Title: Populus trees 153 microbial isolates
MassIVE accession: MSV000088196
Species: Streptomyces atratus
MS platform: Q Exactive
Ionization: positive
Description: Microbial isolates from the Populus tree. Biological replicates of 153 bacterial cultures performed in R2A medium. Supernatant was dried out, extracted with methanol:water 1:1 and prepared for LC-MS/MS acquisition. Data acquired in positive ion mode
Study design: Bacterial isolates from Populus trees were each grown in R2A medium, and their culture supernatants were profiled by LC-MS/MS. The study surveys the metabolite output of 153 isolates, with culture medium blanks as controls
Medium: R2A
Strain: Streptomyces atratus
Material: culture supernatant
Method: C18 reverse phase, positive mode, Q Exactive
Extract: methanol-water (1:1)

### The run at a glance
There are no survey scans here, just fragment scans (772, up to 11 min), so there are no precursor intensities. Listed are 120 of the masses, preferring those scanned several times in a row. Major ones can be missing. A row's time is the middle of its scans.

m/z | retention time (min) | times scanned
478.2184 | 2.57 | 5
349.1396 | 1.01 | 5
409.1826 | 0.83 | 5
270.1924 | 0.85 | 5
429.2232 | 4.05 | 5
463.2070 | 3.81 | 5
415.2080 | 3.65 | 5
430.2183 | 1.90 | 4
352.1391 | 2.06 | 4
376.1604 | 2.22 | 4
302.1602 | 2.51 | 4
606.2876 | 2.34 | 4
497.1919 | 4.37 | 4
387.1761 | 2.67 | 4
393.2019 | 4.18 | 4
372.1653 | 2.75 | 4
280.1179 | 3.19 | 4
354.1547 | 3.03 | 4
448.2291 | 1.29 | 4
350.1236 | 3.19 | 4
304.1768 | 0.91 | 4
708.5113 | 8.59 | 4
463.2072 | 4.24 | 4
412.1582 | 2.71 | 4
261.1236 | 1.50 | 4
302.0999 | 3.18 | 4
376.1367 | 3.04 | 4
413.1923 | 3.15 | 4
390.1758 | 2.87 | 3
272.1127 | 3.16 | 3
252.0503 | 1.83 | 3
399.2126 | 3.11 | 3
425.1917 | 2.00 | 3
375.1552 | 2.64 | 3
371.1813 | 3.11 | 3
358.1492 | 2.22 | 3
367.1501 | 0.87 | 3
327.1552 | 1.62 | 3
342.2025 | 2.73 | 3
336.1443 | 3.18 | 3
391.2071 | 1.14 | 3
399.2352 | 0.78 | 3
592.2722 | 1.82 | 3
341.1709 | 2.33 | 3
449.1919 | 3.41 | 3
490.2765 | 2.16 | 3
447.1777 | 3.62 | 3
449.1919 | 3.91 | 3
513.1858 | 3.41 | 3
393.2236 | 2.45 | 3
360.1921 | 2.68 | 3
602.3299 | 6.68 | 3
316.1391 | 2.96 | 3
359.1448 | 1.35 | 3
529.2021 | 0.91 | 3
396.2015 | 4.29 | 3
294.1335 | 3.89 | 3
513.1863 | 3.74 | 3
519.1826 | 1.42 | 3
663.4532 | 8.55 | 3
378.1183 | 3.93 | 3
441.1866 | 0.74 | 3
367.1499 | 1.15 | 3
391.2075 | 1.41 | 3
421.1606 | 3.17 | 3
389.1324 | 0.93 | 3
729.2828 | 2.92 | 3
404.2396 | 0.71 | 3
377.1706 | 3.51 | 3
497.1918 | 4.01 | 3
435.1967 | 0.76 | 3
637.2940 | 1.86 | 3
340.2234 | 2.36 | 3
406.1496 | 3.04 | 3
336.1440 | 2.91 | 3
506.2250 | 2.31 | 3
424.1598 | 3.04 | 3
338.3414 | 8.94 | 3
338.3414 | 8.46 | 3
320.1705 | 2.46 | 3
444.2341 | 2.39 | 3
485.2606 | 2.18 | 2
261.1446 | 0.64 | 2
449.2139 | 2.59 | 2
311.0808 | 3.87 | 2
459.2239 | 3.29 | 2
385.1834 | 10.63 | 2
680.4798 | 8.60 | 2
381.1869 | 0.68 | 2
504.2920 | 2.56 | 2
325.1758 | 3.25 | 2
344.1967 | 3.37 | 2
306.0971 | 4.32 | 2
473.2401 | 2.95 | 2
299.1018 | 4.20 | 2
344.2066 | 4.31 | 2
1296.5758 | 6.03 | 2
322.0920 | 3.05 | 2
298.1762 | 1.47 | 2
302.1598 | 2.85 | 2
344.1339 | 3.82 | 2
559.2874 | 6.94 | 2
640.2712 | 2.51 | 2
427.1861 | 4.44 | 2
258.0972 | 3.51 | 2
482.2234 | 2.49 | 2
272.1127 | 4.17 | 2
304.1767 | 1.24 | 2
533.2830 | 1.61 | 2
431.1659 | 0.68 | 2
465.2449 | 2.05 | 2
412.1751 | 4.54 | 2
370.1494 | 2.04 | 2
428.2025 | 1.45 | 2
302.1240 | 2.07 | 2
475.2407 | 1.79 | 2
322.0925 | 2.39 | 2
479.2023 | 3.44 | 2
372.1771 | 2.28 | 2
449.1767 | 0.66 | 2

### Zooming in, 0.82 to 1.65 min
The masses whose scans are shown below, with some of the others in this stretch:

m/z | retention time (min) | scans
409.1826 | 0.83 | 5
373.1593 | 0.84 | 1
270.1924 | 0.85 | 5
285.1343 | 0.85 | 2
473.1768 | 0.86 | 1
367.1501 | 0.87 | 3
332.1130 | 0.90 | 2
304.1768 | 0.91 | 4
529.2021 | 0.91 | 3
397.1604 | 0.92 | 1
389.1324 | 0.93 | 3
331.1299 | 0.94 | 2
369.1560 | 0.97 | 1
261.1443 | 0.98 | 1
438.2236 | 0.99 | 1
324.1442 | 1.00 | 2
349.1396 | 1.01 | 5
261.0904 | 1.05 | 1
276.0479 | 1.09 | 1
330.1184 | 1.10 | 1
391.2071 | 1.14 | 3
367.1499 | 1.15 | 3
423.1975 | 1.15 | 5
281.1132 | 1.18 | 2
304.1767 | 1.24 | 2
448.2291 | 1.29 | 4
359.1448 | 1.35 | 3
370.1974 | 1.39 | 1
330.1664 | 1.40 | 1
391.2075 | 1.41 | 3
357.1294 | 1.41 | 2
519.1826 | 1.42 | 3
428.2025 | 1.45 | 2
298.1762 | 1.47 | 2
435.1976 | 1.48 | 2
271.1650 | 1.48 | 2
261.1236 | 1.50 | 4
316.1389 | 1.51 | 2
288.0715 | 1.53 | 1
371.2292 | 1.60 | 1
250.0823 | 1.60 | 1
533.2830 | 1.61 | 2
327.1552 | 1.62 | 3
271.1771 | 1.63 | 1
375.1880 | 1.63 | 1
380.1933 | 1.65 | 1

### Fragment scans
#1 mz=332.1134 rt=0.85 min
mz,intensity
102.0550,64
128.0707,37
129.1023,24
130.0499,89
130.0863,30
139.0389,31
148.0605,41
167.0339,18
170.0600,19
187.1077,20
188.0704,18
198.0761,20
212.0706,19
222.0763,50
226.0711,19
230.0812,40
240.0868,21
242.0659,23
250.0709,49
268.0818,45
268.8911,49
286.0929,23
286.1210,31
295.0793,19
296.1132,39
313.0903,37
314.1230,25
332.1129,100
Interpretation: Best ion formula, uncertain: C17H18NO6+. Another ion of the same compound would help confirm this.
Annotated peaks: m/z 332.1129 precursor | m/z 268.0818 C12H14NO6+ | m/z 250.0709 C12H12NO5+ | m/z 242.0659 C10H12NO6+ | m/z 240.0868 C11H14NO5+ | m/z 230.0812 C13H12NO3+ | m/z 226.0711 C10H12NO5+ | m/z 222.0763 C11H12NO4+ | m/z 212.0706 C13H10NO2+ | m/z 198.0761 C9H12NO4+ | m/z 188.0704 C11H10NO2+ | m/z 170.0600 C11H8NO+ | m/z 167.0339 C8H7O4+ | m/z 148.0605 C5H10NO4+ | m/z 139.0389 C7H7O3+ | m/z 130.0863 C6H12NO2+ | m/z 130.0499 C5H8NO3+ | m/z 128.0707 C6H10NO2+ | m/z 102.0550 C4H8NO2+

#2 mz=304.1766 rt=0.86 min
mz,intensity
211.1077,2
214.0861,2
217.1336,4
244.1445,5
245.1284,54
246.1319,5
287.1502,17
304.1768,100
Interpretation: Tentatively N=C(N)NCCCC1NC(=O)C(Cc2ccccc2)NC1=O or a related isomer (C15H21N5O2, [M+H]+). Likely class: Carboxylic acids and derivatives.
Annotated peaks: m/z 304.1768 precursor | m/z 287.1502 C15H19N4O2+ | m/z 245.1284 C14H17N2O2+ | m/z 244.1445 C14H18N3O+ | m/z 217.1336 C13H17N2O+ | m/z 214.0861 C13H12NO2+

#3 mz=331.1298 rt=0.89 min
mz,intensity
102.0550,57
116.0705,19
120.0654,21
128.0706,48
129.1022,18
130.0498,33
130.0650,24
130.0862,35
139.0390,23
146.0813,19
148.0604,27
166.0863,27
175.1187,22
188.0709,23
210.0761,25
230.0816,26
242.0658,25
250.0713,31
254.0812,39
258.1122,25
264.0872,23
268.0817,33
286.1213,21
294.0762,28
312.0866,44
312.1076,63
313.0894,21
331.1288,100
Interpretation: Small ions: 146.0813 C6H12NO3+, 139.0390 C7H7O3+, 130.0862 C6H12NO2+, 130.0650 C9H8N+, 130.0498 C5H8NO3+, 129.1022 C6H13N2O+, 128.0706 C6H10NO2+, 120.0654 C4H10NO3+, 116.0705 C5H10NO2+, 102.0550 C4H8NO2+. Possible markers: 130.0650 (indole methylene).

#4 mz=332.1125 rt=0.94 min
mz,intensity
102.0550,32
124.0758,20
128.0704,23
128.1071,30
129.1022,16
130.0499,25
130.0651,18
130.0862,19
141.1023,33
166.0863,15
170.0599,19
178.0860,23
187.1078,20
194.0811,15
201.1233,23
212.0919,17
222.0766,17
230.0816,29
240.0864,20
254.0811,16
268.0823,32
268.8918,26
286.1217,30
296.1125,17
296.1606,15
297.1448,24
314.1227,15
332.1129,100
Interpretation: Best ion formula, uncertain: C17H18NO6+.
Annotated peaks: m/z 332.1129 precursor | m/z 268.0823 C12H14NO6+ | m/z 254.0811 C15H12NO3+ | m/z 240.0864 C11H14NO5+ | m/z 230.0816 C13H12NO3+ | m/z 222.0766 C11H12NO4+ | m/z 212.0919 C10H14NO4+ | m/z 194.0811 C10H12NO3+ | m/z 178.0860 C10H12NO2+ | m/z 170.0599 C11H8NO+ | m/z 166.0863 C9H12NO2+ | m/z 130.0862 C6H12NO2+ | m/z 130.0651 C9H8N+ | m/z 130.0499 C5H8NO3+ | m/z 128.0704 C6H10NO2+ | m/z 124.0758 C7H10NO+ | m/z 102.0550 C4H8NO2+

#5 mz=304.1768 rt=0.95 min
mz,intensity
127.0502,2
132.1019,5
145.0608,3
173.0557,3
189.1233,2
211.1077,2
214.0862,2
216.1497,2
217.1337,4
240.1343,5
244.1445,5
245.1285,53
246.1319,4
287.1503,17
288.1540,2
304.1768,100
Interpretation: Tentatively N=C(N)NCCCC1NC(=O)C(Cc2ccccc2)NC1=O or a related isomer (C15H21N5O2, [M+H]+). Likely class: Carboxylic acids and derivatives.
Annotated peaks: m/z 304.1768 precursor | m/z 287.1503 C15H19N4O2+ | m/z 245.1285 C14H17N2O2+ | m/z 244.1445 C14H18N3O+ | m/z 217.1337 C13H17N2O+ | m/z 132.1019 C6H14NO2+

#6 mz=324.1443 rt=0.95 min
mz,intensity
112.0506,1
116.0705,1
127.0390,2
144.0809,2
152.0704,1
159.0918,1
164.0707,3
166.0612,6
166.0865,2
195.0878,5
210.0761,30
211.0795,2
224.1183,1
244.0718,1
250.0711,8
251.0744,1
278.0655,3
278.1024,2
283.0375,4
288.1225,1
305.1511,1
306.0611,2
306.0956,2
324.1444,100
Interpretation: Small ions: 144.0809 C10H10N+, 127.0390 C6H7O3+.

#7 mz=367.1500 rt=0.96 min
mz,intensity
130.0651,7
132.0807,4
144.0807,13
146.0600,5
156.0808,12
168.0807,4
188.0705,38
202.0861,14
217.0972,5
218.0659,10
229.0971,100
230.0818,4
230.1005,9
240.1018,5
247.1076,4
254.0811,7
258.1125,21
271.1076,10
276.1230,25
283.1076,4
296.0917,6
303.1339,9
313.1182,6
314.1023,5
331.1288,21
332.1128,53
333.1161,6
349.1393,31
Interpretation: [M+H]+ of C17H22N2O7; probably 1-beta-D-Glucopyranosyl-L-tryptophan, NC(Cc1cn(C2OC(CO)C(O)C(O)C2O)c2ccccc12)C(=O)O or a near isomer.
Annotated peaks: m/z 349.1393 C17H21N2O6+ | m/z 332.1128 C17H18NO6+ | m/z 331.1288 C17H19N2O5+ | m/z 314.1023 C17H16NO5+ | m/z 313.1182 C17H17N2O4+ | m/z 303.1339 C16H19N2O4+ | m/z 296.0917 C17H14NO4+ | m/z 276.1230 C15H18NO4+ | m/z 271.1076 C15H15N2O3+ | m/z 258.1125 C15H16NO3+ | m/z 254.0811 C15H12NO3+ | m/z 240.1018 C15H14NO2+ | m/z 230.0818 C13H12NO3+ | m/z 229.0971 C13H13N2O2+ | m/z 218.0659 C8H12NO6+ | m/z 217.0972 C12H13N2O2+ | m/z 202.0861 C12H12NO2+ | m/z 188.0705 C11H10NO2+ | m/z 168.0807 C12H10N+ | m/z 156.0808 C11H10N+ | m/z 146.0600 C9H8NO+ | m/z 144.0807 C10H10N+ | m/z 132.0807 C9H10N+ | m/z 130.0651 C9H8N+

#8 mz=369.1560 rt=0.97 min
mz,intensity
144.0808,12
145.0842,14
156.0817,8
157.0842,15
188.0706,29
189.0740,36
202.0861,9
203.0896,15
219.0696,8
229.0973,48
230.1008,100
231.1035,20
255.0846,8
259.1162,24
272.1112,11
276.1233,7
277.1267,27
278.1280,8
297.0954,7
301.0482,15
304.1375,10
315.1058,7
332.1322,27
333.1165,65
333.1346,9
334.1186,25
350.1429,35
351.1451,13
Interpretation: Likely formula C19H20N4O4 ([M+H]+, ion C19H21N4O4+).
Annotated peaks: m/z 276.1233 C15H18NO4+ | m/z 230.1008 C8H14N4O4+• | m/z 229.0973 C13H13N2O2+ | m/z 202.0861 C12H12NO2+ | m/z 188.0706 C11H10NO2+ | m/z 156.0817 C11H10N+ | m/z 144.0808 C10H10N+

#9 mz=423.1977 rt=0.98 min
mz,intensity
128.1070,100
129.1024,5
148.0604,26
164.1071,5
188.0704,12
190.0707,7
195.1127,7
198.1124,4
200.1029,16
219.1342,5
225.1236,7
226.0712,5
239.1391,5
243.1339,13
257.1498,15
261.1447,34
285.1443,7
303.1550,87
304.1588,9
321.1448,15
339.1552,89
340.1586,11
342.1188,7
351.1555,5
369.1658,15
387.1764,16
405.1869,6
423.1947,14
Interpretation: Tentatively N-Fructosyl isoleucylglutamate, CCC(C)C(NCC1(O)OCC(O)C(O)C1O)C(=O)NC(CCC(=O)O)C(=O)O or a related isomer (C17H30N2O10, [M+H]+).
Annotated peaks: m/z 423.1947 precursor | m/z 405.1869 C17H29N2O9+ | m/z 387.1764 C17H27N2O8+ | m/z 369.1658 C17H25N2O7+ | m/z 351.1555 C17H23N2O6+ | m/z 342.1188 C15H20NO8+ | m/z 339.1552 C16H23N2O6+ | m/z 321.1448 C16H21N2O5+ | m/z 303.1550 C13H23N2O6+ | m/z 285.1443 C13H21N2O5+ | m/z 261.1447 C11H21N2O5+ | m/z 257.1498 C12H21N2O4+ | m/z 243.1339 C11H19N2O4+ | m/z 239.1391 C12H19N2O3+ | m/z 226.0712 C10H12NO5+ | m/z 225.1236 C11H17N2O3+ | m/z 219.1342 C9H19N2O4+ | m/z 198.1124 C10H16NO3+ | m/z 195.1127 C10H15N2O2+ | m/z 190.0707 C7H12NO5+ | m/z 188.0704 C11H10NO2+ | m/z 164.1071 C10H14NO+ | m/z 148.0604 C5H10NO4+ | m/z 129.1024 C6H13N2O+ | m/z 128.1070 C7H14NO+

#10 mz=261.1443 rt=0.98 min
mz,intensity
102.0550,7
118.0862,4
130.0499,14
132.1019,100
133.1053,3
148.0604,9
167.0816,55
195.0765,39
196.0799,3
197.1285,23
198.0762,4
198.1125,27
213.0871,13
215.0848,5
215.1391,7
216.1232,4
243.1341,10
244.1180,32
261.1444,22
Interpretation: [M+H]+ of C11H20N2O5; probably gamma-Glutamylleucine, CC(C)CC(NC(=O)CCC(N)C(=O)O)C(=O)O or a near isomer. Likely class: Carboxylic acids and derivatives.
Possible structures for C11H20N2O5 [M+H]+ (probability): gamma-Glutamylleucine, CC(C)CC(NC(=O)CCC(N)C(=O)O)C(=O)O (27%) | gamma-Glu-Ile, CCC(C)C(NC(=O)CCC(N)C(=O)O)C(=O)O (9%) | not listed (64%)
Annotated peaks: m/z 261.1444 precursor | m/z 244.1180 C11H18NO5+ | m/z 243.1341 C11H19N2O4+ | m/z 215.1391 C10H19N2O3+ | m/z 213.0871 C9H13N2O4+ | m/z 198.1125 C10H16NO3+ | m/z 198.0762 C9H12NO4+ | m/z 197.1285 C10H17N2O2+ | m/z 195.0765 C9H11N2O3+ | m/z 167.0816 C8H11N2O2+ | m/z 148.0604 C5H10NO4+ | m/z 132.1019 C6H14NO2+ | m/z 130.0499 C5H8NO3+ | m/z 118.0862 C5H12NO2+ | m/z 102.0550 C4H8NO2+

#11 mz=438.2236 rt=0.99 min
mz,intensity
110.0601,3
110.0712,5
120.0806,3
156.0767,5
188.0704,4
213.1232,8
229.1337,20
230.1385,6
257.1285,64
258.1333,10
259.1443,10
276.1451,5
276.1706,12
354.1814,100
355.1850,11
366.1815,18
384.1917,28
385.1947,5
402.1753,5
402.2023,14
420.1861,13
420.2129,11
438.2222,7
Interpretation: Likely formula C21H31N3O7 ([M+H]+, ion C21H32N3O7+).
Annotated peaks: m/z 438.2222 precursor | m/z 420.2129 C21H30N3O6+ | m/z 402.2023 C21H28N3O5+ | m/z 384.1917 C21H26N3O4+ | m/z 366.1815 C21H24N3O3+ | m/z 354.1814 C20H24N3O3+ | m/z 276.1706 C15H22N3O2+ | m/z 276.1451 C12H22NO6+ | m/z 259.1443 C15H19N2O2+ | m/z 257.1285 C15H17N2O2+ | m/z 229.1337 C14H17N2O+ | m/z 213.1232 C10H17N2O3+ | m/z 188.0704 C11H10NO2+ | m/z 156.0767 C6H10N3O2+ | m/z 110.0712 C5H8N3+

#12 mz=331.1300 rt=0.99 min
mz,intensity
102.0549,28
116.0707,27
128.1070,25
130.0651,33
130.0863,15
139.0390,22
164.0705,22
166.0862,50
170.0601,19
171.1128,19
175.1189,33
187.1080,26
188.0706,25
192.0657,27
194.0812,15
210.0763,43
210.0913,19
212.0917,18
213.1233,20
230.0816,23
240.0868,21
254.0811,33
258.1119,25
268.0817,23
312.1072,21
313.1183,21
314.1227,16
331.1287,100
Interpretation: Best ion formula, uncertain: C17H19N2O5+. Another ion of the same compound would help confirm this.
Annotated peaks: m/z 331.1287 precursor | m/z 313.1183 C17H17N2O4+ | m/z 258.1119 C15H16NO3+ | m/z 254.0811 C15H12NO3+ | m/z 240.0868 C11H14NO5+ | m/z 230.0816 C13H12NO3+ | m/z 212.0917 C10H14NO4+ | m/z 210.0913 C14H12NO+ | m/z 210.0763 C10H12NO4+ | m/z 194.0812 C10H12NO3+ | m/z 192.0657 C10H10NO3+ | m/z 188.0706 C11H10NO2+ | m/z 170.0601 C11H8NO+ | m/z 166.0862 C9H12NO2+ | m/z 164.0705 C9H10NO2+ | m/z 139.0390 C7H7O3+ | m/z 130.0863 C6H12NO2+ | m/z 130.0651 C9H8N+ | m/z 128.1070 C7H14NO+ | m/z 116.0707 C5H10NO2+ | m/z 102.0549 C4H8NO2+

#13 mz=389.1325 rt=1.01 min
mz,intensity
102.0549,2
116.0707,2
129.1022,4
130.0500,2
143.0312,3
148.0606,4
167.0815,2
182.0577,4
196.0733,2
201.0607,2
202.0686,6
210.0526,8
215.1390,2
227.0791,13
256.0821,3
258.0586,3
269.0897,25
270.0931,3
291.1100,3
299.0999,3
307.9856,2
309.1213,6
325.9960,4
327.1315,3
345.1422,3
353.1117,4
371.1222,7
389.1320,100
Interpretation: Comes out with scan 7, and together they fit one molecule, C17H22N2O7, as [M+H]+ there and [M+Na]+ here. So this ion is probably C17H22N2NaO7+.
Possible structures for C17H22N2O7 [M+Na]+ (probability): O=CC(NC(Cc1c[nH]c2ccccc12)C(=O)O)C(O)C(O)C(O)CO (in silico) (7%) | O=C(O)C(CC1=C2C=CC=CC2N=C1)NCC1(O)OCC(O)C(O)C1O (6%) | not listed (87%)
Annotated peaks: m/z 389.1320 precursor | m/z 371.1222 C17H20N2NaO6+ | m/z 345.1422 C16H22N2NaO5+ | m/z 327.1315 C16H20N2NaO4+ | m/z 309.1213 C16H18N2NaO3+ | m/z 299.0999 C14H16N2NaO4+ | m/z 269.0897 C13H14N2NaO3+ | m/z 258.0586 C8H13NNaO7+ | m/z 256.0821 C11H14NO6+ | m/z 227.0791 C11H12N2NaO2+ | m/z 215.1390 C10H19N2O3+ | m/z 210.0526 C11H9NNaO2+ | m/z 202.0686 C6H13NNaO5+ | m/z 196.0733 C11H11NNaO+ | m/z 182.0577 C10H9NNaO+ | m/z 167.0815 C8H11N2O2+ | m/z 148.0606 C5H10NO4+ | m/z 143.0312 C4H8NaO4+ | m/z 130.0500 C5H8NO3+ | m/z 129.1022 C6H13N2O+ | m/z 116.0707 C5H10NO2+ | m/z 102.0549 C4H8NO2+

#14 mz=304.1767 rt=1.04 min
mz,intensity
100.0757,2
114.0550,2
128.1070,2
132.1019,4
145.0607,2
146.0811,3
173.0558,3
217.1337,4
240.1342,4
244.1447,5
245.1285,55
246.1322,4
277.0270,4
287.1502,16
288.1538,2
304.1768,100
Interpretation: Tentatively N=C(N)NCCCC1NC(=O)C(Cc2ccccc2)NC1=O or a related isomer (C15H21N5O2, [M+H]+). Likely class: Carboxylic acids and derivatives.
Annotated peaks: m/z 304.1768 precursor | m/z 287.1502 C15H19N4O2+ | m/z 245.1285 C14H17N2O2+ | m/z 244.1447 C14H18N3O+ | m/z 217.1337 C13H17N2O+ | m/z 132.1019 C6H14NO2+

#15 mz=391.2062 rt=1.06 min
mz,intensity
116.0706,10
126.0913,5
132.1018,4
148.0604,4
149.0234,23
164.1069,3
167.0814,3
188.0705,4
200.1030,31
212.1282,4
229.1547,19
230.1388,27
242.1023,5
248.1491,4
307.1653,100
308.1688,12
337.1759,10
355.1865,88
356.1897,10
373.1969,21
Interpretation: Best ion formula, uncertain: C17H31N2O8+.
Annotated peaks: m/z 373.1969 C17H29N2O7+ | m/z 355.1865 C17H27N2O6+ | m/z 337.1759 C17H25N2O5+ | m/z 307.1653 C16H23N2O4+ | m/z 248.1491 C11H22NO5+ | m/z 242.1023 C11H16NO5+ | m/z 230.1388 C11H20NO4+ | m/z 229.1547 C11H21N2O3+ | m/z 188.0705 C11H10NO2+ | m/z 149.0234 C8H5O3+ | m/z 148.0604 C5H10NO4+ | m/z 126.0913 C7H12NO+ | m/z 116.0706 C5H10NO2+

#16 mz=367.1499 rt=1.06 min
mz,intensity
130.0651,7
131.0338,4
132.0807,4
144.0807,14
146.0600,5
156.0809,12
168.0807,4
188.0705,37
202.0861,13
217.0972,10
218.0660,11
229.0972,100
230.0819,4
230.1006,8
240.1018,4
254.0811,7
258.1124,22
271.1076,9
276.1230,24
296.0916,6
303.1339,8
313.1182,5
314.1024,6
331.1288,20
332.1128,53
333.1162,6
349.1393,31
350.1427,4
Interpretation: [M+H]+ of C17H22N2O7; probably 1-beta-D-Glucopyranosyl-L-tryptophan, NC(Cc1cn(C2OC(CO)C(O)C(O)C2O)c2ccccc12)C(=O)O or a near isomer.
Annotated peaks: m/z 349.1393 C17H21N2O6+ | m/z 332.1128 C17H18NO6+ | m/z 331.1288 C17H19N2O5+ | m/z 314.1024 C17H16NO5+ | m/z 313.1182 C17H17N2O4+ | m/z 303.1339 C16H19N2O4+ | m/z 296.0916 C17H14NO4+ | m/z 276.1230 C15H18NO4+ | m/z 271.1076 C15H15N2O3+ | m/z 258.1124 C15H16NO3+ | m/z 254.0811 C15H12NO3+ | m/z 240.1018 C15H14NO2+ | m/z 229.0972 C13H13N2O2+ | m/z 218.0660 C8H12NO6+ | m/z 217.0972 C12H13N2O2+ | m/z 202.0861 C12H12NO2+ | m/z 188.0705 C11H10NO2+ | m/z 156.0809 C11H10N+ | m/z 146.0600 C9H8NO+ | m/z 144.0807 C10H10N+ | m/z 132.0807 C9H10N+ | m/z 130.0651 C9H8N+

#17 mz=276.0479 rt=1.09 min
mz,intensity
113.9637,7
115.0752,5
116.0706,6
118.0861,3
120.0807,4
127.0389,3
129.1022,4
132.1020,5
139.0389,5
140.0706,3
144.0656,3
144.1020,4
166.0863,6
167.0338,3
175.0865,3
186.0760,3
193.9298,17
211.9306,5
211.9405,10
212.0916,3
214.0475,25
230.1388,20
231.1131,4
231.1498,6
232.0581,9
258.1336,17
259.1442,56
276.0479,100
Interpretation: Composition C11H11NNaO6+; not identified further. Another ion of the same compound would help confirm this.

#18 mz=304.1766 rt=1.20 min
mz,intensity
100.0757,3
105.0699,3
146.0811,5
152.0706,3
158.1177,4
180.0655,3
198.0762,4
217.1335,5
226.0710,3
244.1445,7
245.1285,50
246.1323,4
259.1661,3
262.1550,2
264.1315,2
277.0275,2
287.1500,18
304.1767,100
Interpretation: Tentatively N=C(N)NCCCC1NC(=O)C(Cc2ccccc2)NC1=O or a related isomer (C15H21N5O2, [M+H]+). Likely class: Carboxylic acids and derivatives.
Annotated peaks: m/z 304.1767 precursor | m/z 287.1500 C15H19N4O2+ | m/z 245.1285 C14H17N2O2+ | m/z 244.1445 C14H18N3O+ | m/z 217.1335 C13H17N2O+ | m/z 158.1177 C8H16NO2+ | m/z 152.0706 C8H10NO2+ | m/z 105.0699 C8H9+ | m/z 100.0757 C5H10NO+

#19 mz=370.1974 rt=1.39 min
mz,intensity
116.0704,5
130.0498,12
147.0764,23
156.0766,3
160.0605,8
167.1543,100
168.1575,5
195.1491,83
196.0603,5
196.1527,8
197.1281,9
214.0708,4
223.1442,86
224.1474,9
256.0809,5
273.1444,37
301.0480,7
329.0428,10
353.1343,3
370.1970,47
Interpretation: Likely formula C17H27N3O6 ([M+H]+, ion C17H28N3O6+).
Annotated peaks: m/z 370.1970 precursor | m/z 273.1444 C12H21N2O5+ | m/z 256.0809 C11H14NO6+ | m/z 223.1442 C12H19N2O2+ | m/z 214.0708 C9H12NO5+ | m/z 197.1281 C10H17N2O2+ | m/z 196.0603 C9H10NO4+ | m/z 195.1491 C11H19N2O+ | m/z 167.1543 C10H19N2+ | m/z 160.0605 C6H10NO4+ | m/z 147.0764 C5H11N2O3+ | m/z 130.0498 C5H8NO3+ | m/z 116.0704 C5H10NO2+

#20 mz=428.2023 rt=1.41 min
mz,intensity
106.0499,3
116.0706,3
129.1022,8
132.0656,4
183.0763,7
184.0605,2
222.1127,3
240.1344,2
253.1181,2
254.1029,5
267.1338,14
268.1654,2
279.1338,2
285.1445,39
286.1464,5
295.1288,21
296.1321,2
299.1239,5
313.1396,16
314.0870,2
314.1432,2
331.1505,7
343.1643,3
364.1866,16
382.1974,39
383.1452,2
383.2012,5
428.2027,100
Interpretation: Likely formula C19H29N3O8 ([M+H]+, ion C19H30N3O8+).
Annotated peaks: m/z 428.2027 precursor | m/z 383.1452 C17H23N2O8+ | m/z 382.1974 C18H28N3O6+ | m/z 364.1866 C18H26N3O5+ | m/z 331.1505 C14H23N2O7+ | m/z 314.0870 C13H16NO8+ | m/z 313.1396 C14H21N2O6+ | m/z 299.1239 C13H19N2O6+ | m/z 295.1288 C14H19N2O5+ | m/z 285.1445 C13H21N2O5+ | m/z 279.1338 C14H19N2O4+ | m/z 268.1654 C13H22N3O3+ | m/z 267.1338 C13H19N2O4+ | m/z 254.1029 C12H16NO5+ | m/z 253.1181 C12H17N2O4+ | m/z 240.1344 C11H18N3O3+ | m/z 222.1127 C12H16NO3+ | m/z 184.0605 C8H10NO4+ | m/z 183.0763 C8H11N2O3+ | m/z 132.0656 C5H10NO3+ | m/z 129.1022 C6H13N2O+ | m/z 116.0706 C5H10NO2+ | m/z 106.0499 C3H8NO3+

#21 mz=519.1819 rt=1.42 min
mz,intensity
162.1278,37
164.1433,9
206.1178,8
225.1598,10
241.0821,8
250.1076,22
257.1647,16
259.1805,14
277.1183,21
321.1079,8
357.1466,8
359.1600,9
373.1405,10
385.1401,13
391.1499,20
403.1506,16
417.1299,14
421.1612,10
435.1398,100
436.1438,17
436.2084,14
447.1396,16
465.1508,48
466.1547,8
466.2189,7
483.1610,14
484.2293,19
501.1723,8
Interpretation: Reads as metal adduct ion.

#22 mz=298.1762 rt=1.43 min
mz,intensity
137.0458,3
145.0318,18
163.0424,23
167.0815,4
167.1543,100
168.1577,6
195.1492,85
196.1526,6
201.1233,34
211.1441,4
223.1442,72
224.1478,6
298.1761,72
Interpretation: Best ion formula, uncertain: C14H24N3O4+.
Annotated peaks: m/z 298.1761 precursor | m/z 223.1442 C12H19N2O2+ | m/z 201.1233 C9H17N2O3+ | m/z 195.1492 C11H19N2O+ | m/z 167.1543 C10H19N2+

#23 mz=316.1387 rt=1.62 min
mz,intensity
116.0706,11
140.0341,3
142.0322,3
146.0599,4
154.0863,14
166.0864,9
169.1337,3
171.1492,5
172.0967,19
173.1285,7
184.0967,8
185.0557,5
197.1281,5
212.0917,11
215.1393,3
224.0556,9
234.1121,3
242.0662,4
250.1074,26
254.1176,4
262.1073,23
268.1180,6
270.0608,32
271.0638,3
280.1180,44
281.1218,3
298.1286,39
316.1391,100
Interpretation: Best ion formula, uncertain: C14H22NO7+.
Annotated peaks: m/z 316.1391 precursor | m/z 298.1286 C14H20NO6+ | m/z 280.1180 C14H18NO5+ | m/z 268.1180 C13H18NO5+ | m/z 262.1073 C14H16NO4+ | m/z 250.1074 C13H16NO4+ | m/z 242.0662 C10H12NO6+ | m/z 234.1121 C13H16NO3+ | m/z 212.0917 C10H14NO4+ | m/z 184.0967 C9H14NO3+ | m/z 172.0967 C8H14NO3+ | m/z 166.0864 C9H12NO2+ | m/z 154.0863 C8H12NO2+ | m/z 146.0599 C9H8NO+ | m/z 140.0341 C6H6NO3+ | m/z 116.0706 C5H10NO2+

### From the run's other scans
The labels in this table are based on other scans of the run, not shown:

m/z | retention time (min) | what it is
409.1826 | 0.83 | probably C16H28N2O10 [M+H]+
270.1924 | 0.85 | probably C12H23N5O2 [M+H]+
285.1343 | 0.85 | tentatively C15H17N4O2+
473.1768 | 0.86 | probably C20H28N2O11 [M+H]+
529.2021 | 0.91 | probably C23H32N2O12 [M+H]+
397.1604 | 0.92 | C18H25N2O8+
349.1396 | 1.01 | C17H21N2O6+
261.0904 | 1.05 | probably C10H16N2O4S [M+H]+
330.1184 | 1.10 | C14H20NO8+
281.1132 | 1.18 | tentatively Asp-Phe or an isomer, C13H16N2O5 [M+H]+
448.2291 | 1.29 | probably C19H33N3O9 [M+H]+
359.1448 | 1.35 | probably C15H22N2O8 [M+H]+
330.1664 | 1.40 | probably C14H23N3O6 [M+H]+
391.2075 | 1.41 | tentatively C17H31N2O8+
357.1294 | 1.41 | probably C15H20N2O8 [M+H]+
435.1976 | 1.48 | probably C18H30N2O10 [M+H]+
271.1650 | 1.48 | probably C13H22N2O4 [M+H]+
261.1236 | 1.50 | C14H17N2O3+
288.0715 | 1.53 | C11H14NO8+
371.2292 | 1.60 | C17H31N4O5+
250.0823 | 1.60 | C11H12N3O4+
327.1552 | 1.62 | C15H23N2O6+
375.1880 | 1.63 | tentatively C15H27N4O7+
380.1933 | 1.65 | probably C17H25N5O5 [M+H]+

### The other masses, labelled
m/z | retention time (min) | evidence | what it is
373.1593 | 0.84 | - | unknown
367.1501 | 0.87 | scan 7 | likely 1-beta-D-Glucopyranosyl-L-tryptophan or an isomer, C17H22N2O7 [M+H]+
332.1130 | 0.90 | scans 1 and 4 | tentatively C17H18NO6+
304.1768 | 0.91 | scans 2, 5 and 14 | tentatively N=C(N)NCCCC1NC(=O)C(Cc2ccccc2)NC1=O or an isomer, C15H21N5O2 [M+H]+
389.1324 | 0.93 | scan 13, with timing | probably [M+Na]+ of the molecule that gives 367.1501 (likely 1-beta-D-Glucopyranosyl-L-tryptophan or an isomer)
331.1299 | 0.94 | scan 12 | tentatively C17H19N2O5+
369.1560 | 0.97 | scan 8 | probably C19H20N4O4 [M+H]+
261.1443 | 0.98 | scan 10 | likely gamma-Glutamylleucine or an isomer, C11H20N2O5 [M+H]+
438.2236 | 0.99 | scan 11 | probably C21H31N3O7 [M+H]+
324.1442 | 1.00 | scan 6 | unknown
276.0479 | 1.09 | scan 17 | probably C11H11NNaO6+
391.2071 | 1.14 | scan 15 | tentatively C17H31N2O8+
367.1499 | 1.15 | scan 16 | likely 1-beta-D-Glucopyranosyl-L-tryptophan or an isomer, C17H22N2O7 [M+H]+
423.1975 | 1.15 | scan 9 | tentatively N-Fructosyl isoleucylglutamate or an isomer, C17H30N2O10 [M+H]+
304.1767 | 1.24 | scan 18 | tentatively N=C(N)NCCCC1NC(=O)C(Cc2ccccc2)NC1=O or an isomer, C15H21N5O2 [M+H]+
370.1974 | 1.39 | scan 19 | probably C17H27N3O6 [M+H]+
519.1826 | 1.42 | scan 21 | probably a metal adduct ion
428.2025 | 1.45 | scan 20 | probably C19H29N3O8 [M+H]+
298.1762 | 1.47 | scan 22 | tentatively C14H24N3O4+
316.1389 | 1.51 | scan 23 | tentatively C14H22NO7+
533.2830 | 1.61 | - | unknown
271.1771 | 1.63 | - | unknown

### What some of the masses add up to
- At 0.87 min, 2 masses probably come from one molecule, likely 1-beta-D-Glucopyranosyl-L-tryptophan or an isomer (C17H22N2O7): 367.1501 [M+H]+ and 389.1324 [M+Na]+.